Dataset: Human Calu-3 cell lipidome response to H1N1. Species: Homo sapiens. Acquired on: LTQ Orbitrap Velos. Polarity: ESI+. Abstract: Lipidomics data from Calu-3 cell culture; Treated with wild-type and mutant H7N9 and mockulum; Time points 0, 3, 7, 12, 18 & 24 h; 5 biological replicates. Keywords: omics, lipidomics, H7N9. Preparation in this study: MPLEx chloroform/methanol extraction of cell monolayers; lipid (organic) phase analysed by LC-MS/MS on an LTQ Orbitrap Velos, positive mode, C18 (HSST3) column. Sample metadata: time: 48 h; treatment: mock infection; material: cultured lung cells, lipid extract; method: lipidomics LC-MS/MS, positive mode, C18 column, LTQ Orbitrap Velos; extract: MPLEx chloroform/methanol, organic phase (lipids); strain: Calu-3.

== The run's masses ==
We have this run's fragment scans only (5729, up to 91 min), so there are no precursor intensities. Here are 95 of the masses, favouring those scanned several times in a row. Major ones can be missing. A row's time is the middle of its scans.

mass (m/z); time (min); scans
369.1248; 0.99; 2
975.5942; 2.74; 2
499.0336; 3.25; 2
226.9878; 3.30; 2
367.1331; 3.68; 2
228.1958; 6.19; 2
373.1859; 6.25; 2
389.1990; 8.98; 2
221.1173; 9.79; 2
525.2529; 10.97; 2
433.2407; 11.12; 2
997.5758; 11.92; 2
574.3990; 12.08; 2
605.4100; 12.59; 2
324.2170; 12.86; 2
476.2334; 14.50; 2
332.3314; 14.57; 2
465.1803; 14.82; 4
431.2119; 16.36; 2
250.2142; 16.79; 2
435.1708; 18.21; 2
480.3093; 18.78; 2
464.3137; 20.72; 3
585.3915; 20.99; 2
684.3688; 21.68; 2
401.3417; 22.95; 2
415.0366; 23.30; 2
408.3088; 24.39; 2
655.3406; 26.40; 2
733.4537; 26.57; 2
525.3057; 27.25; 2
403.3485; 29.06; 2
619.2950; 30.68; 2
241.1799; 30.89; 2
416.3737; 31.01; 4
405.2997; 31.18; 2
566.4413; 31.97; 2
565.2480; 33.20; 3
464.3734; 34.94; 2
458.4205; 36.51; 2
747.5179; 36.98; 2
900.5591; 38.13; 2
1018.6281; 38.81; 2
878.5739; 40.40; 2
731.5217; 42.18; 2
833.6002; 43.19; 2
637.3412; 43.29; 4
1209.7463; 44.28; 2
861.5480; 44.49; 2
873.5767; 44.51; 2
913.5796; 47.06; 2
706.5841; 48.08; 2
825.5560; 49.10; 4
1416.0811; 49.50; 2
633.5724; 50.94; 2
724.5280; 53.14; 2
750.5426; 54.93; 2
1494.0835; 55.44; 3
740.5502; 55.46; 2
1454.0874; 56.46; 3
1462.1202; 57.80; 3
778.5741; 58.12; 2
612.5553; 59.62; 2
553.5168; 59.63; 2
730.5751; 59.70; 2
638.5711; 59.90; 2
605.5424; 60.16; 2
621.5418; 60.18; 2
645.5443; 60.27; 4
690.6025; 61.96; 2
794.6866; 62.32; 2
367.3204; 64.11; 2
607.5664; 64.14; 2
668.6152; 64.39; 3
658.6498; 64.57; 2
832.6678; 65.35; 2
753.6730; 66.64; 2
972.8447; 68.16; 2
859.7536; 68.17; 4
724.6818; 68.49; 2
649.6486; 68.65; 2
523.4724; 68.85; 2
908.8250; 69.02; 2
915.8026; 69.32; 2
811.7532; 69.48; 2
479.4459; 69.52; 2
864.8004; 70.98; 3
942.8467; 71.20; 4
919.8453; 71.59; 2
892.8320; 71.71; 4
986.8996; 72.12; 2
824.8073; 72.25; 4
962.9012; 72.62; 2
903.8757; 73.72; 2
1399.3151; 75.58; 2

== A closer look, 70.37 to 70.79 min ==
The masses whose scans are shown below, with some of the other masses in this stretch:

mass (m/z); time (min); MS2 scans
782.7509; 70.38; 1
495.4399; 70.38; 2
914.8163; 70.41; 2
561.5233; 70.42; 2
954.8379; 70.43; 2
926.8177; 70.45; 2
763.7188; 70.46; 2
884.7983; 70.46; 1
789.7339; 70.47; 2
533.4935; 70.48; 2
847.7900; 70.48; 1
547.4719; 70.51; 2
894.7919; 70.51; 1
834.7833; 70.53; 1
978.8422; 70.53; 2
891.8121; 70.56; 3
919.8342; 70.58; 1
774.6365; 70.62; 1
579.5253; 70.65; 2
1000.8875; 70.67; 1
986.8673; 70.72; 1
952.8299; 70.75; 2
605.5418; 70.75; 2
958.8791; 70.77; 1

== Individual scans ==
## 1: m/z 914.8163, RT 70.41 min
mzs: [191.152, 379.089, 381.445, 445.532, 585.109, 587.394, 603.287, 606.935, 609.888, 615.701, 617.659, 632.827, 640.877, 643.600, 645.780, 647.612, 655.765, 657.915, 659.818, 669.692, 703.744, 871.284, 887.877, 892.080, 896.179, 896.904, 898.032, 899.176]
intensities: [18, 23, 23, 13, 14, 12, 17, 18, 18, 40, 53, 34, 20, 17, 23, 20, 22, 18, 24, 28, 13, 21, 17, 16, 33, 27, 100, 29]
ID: Best ion formula, uncertain: C58H108NO6+.

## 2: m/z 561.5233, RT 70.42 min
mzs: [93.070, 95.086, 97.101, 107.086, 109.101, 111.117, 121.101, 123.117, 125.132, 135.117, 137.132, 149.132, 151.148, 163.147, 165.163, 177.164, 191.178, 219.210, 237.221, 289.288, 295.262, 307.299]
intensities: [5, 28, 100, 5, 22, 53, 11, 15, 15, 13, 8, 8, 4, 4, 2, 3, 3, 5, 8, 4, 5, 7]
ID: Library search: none. Candidate ion formulas, none certain: C37H69O3+ 0.85. Under C37H69O3+: assigned ions: 307.299 C21H39O+, 295.262 C19H35O2+, 237.221 C16H29O+, 219.210 C16H27+, 163.147 C12H19+, 149.132 C11H17+, 137.132 C10H17+, 135.117 C10H15+, 125.132 C9H17+, 123.117 C9H15+, 121.101 C9H13+, 111.117 C8H15+, 109.101 C8H13+, 107.086 C8H11+, 97.101 C7H13+, 95.086 C7H11+, 93.070 C7H9+.

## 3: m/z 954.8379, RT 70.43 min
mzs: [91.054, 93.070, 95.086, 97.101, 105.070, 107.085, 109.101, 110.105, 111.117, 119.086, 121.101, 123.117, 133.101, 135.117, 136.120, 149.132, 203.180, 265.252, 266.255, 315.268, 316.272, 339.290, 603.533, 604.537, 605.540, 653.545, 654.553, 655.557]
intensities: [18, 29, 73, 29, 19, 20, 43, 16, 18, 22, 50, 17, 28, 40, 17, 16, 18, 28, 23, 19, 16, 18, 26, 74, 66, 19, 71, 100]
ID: The ion is C61H110NO6+. Confidence 0.93. Likely class: Glycerolipids. The selected precursor is its M+2 isotope peak.

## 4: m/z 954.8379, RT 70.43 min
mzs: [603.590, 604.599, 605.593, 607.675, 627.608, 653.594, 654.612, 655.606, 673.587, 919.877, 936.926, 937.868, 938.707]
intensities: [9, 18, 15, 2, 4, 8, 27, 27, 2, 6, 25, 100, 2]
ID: Best ion formula, uncertain: C61H110NO6+. The selected precursor is its M+2 isotope peak.

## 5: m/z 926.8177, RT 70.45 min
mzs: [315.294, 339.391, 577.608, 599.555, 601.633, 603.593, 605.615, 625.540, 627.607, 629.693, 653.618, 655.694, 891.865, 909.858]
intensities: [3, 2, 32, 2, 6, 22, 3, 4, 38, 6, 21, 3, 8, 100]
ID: Best ion formula, uncertain: C59H108NO6+.

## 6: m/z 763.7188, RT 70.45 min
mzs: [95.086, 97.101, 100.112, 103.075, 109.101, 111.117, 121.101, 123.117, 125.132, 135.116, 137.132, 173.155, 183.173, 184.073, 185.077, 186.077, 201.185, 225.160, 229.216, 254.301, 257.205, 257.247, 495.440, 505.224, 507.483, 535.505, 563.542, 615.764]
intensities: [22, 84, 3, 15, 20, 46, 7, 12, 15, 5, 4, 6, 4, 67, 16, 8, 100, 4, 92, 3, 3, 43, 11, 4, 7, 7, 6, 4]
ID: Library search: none. No formula scored well. Small ions: 135.116 C10H15+, 125.132 C9H17+, 123.117 C9H15+, 121.101 C9H13+, 111.117 C8H15+, 109.101 C8H13+, 103.075 C5H11O2+, 97.101 C7H13+, 95.086 C7H11+.

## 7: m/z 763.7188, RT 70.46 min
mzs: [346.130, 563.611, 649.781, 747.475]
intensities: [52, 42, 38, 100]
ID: Best ion formula, uncertain: C49H95O5+. This scan alone may not settle the call.

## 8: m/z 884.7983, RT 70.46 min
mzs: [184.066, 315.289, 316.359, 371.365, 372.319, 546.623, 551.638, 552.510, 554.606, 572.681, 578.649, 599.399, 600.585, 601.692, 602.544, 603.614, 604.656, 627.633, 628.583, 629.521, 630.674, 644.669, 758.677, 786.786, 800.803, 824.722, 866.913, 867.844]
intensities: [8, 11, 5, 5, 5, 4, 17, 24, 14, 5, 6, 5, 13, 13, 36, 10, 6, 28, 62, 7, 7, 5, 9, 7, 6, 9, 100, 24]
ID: Best ion formula, uncertain: C57H104NO5+. The selected precursor is its M+2 isotope peak.

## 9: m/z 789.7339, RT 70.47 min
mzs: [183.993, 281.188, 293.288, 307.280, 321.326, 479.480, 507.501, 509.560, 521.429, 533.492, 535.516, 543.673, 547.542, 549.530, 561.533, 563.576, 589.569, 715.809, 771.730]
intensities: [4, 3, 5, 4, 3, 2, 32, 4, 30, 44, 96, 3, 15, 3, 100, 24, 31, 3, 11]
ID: The ion is C51H97O5+. Some main peaks are unassigned, so the spectrum may be mixed.

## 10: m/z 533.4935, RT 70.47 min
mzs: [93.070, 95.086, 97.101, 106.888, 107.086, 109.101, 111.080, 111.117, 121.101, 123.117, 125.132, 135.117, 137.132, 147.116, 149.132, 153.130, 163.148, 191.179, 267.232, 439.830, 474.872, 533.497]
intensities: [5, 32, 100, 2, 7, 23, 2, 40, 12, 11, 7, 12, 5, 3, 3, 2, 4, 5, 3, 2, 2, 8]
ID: Best ion formula, uncertain: C35H65O3+. Confidence 0.71.
Peaks: 533.497 = C35H65O3+ precursor | 191.179 = C14H23+ | 137.132 = C10H17+ | 135.117 = C10H15+ | 125.132 = C9H17+ | 123.117 = C9H15+ | 121.101 = C9H13+ | 111.117 = C8H15+ | 109.101 = C8H13+ | 107.086 = C8H11+ | 97.101 = C7H13+ | 95.086 = C7H11+ | 93.070 = C7H9+

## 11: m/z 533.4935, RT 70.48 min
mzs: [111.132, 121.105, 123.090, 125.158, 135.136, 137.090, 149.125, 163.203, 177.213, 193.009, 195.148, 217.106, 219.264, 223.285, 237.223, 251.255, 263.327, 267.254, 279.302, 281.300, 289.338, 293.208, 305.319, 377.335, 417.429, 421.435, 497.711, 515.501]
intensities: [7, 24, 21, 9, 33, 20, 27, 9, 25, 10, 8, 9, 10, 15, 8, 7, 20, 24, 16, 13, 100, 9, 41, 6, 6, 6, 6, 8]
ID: Best ion formula, uncertain: C35H65O3+. This scan alone may not settle the call. Some main peaks are unassigned, so the spectrum may be mixed.

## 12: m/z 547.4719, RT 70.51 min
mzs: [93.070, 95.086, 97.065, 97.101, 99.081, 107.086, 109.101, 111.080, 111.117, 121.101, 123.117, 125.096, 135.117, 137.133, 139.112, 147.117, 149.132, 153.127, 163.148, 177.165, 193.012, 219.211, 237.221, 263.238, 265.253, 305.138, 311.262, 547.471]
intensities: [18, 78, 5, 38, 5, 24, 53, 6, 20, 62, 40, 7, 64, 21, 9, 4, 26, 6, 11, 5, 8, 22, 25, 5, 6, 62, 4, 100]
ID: Likely formula C35H64O5 ([M+H-H2O]+, ion C35H63O4+). Confidence 0.91. Likely class: Glycerolipids.
Peaks: 547.471 = C35H63O4+ precursor | 265.253 = C18H33O+ | 237.221 = C16H29O+ | 219.211 = C16H27+ | 177.165 = C13H21+ | 163.148 = C12H19+ | 153.127 = C10H17O+ | 149.132 = C11H17+ | 147.117 = C11H15+ | 139.112 = C9H15O+ | 137.133 = C10H17+ | 135.117 = C10H15+ | 125.096 = C8H13O+ | 123.117 = C9H15+ | 121.101 = C9H13+ | 111.117 = C8H15+ | 111.080 = C7H11O+ | 109.101 = C8H13+ | 107.086 = C8H11+ | 99.081 = C6H11O+ | 97.101 = C7H13+ | 97.065 = C6H9O+ | 95.086 = C7H11+ | 93.070 = C7H9+

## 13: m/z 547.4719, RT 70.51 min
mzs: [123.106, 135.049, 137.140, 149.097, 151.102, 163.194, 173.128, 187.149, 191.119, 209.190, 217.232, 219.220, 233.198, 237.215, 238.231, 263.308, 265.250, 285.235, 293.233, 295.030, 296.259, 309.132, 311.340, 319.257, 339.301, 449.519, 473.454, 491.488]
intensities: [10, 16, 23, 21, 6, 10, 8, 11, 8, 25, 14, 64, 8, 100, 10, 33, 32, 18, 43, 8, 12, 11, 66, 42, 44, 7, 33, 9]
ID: The ion is C35H63O4+. This scan alone may not settle the call.

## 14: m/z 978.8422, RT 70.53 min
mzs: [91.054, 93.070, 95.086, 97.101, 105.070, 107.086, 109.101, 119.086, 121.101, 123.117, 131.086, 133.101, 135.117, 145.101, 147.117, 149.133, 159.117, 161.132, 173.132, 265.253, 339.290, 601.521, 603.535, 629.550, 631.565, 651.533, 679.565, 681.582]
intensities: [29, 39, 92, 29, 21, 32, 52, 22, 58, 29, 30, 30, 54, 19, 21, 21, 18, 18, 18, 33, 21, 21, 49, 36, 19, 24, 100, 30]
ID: The ion is C63H112NO6+. Confidence 1.00. Likely class: Glycerolipids.
Peaks: 681.582 = C45H77O4+ | 679.565 = C45H75O4+ | 651.533 = C43H71O4+ | 631.565 = C41H75O4+ | 629.550 = C41H73O4+ | 603.535 = C39H71O4+ | 339.290 = C21H39O3+ | 265.253 = C18H33O+ | 173.132 = C13H17+ | 161.132 = C12H17+ | 159.117 = C12H15+ | 149.133 = C11H17+ | 147.117 = C11H15+ | 145.101 = C11H13+ | 135.117 = C10H15+ | 133.101 = C10H13+ | 131.086 = C10H11+ | 123.117 = C9H15+ | 121.101 = C9H13+ | 119.086 = C9H11+ | 109.101 = C8H13+ | 107.086 = C8H11+ | 105.070 = C8H9+ | 97.101 = C7H13+ | 95.086 = C7H11+ | 93.070 = C7H9+ | 91.054 = C7H7+

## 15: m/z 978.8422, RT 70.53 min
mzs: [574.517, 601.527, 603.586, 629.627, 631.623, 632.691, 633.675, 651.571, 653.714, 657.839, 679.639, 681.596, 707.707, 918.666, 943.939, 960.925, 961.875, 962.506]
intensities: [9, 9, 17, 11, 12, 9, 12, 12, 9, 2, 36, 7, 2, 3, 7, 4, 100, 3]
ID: Best ion formula, uncertain: C63H110NO6+. The selected precursor is its M+2 isotope peak.

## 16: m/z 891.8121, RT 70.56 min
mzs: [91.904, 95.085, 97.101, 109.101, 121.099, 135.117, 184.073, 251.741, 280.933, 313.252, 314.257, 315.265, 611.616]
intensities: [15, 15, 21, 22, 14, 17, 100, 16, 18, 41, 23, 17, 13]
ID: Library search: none. No formula scored well. Small ions: 135.117 C10H15+, 109.101 C8H13+, 97.101 C7H13+.

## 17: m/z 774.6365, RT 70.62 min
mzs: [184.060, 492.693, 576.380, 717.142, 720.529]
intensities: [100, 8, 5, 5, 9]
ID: Likely the lipid PC O-36:1 (C44H88NO7P, [M+H]+). Confidence 0.81.
Peaks: 184.060 = C8H10NO4+

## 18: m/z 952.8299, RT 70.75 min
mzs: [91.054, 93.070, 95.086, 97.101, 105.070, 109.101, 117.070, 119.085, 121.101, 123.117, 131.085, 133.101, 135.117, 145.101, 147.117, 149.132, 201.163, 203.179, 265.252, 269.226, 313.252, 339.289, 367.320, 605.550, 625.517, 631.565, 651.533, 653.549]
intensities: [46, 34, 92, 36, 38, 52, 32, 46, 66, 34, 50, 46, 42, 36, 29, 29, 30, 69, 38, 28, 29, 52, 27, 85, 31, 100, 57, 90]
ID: triacylglycerol; TG 58:6; C61H106O6; [M+NH4]+. Sum composition; the individual chains are not resolved.
Peaks: 653.549 = C43H73O4+ | 651.533 = C43H71O4+ | 631.565 = C41H75O4+ | 625.517 = C41H69O4+ | 605.550 = C39H73O4+ | 367.320 = C23H43O3+ | 339.289 = C21H39O3+ | 313.252 = C22H33O+ | 269.226 = C20H29+ | 265.252 = C18H33O+ | 203.179 = C15H23+ | 201.163 = C15H21+ | 149.132 = C11H17+ | 147.117 = C11H15+ | 145.101 = C11H13+ | 135.117 = C10H15+ | 133.101 = C10H13+ | 131.085 = C10H11+ | 123.117 = C9H15+ | 121.101 = C9H13+ | 119.085 = C9H11+ | 117.070 = C9H9+ | 109.101 = C8H13+ | 105.070 = C8H9+ | 97.101 = C7H13+ | 95.086 = C7H11+ | 93.070 = C7H9+ | 91.054 = C7H7+

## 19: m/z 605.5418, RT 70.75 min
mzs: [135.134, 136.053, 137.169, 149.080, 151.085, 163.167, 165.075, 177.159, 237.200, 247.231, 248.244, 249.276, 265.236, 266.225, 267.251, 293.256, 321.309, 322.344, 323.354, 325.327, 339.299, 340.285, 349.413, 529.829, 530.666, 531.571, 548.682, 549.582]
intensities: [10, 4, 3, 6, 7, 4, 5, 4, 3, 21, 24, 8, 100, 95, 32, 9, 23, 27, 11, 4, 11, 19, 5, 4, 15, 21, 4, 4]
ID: Best ion formula, uncertain: C39H71O4+. The selected precursor is its M+2 isotope peak.

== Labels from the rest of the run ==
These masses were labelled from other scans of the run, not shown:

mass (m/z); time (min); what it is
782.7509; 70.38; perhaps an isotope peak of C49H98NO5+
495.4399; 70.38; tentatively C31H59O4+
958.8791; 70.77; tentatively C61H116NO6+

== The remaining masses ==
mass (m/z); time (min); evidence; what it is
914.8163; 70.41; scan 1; tentatively C58H108NO6+
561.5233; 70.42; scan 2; not assigned
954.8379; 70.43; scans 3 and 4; perhaps an isotope peak of C61H110NO6+
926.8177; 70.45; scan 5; tentatively C59H108NO6+
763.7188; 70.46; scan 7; tentatively C49H95O5+
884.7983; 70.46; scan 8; perhaps an isotope peak of C57H104NO5+
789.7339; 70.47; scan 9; probably C51H97O5+ (the spectrum may be mixed)
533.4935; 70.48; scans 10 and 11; tentatively C35H65O3+
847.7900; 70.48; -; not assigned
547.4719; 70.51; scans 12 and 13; probably C35H64O5 [M+H-H2O]+
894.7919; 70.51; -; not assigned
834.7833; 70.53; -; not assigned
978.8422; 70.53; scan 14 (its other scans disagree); C63H112NO6+
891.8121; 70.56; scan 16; not assigned
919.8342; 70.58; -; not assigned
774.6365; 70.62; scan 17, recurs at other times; likely PC O-36:1, C44H88NO7P [M+H]+ (perhaps background, or a peak's tail)
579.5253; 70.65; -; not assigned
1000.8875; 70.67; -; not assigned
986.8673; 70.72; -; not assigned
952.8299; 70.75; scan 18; TG 58:6, C61H106O6 [M+NH4]+
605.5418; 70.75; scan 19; perhaps an isotope peak of C39H71O4+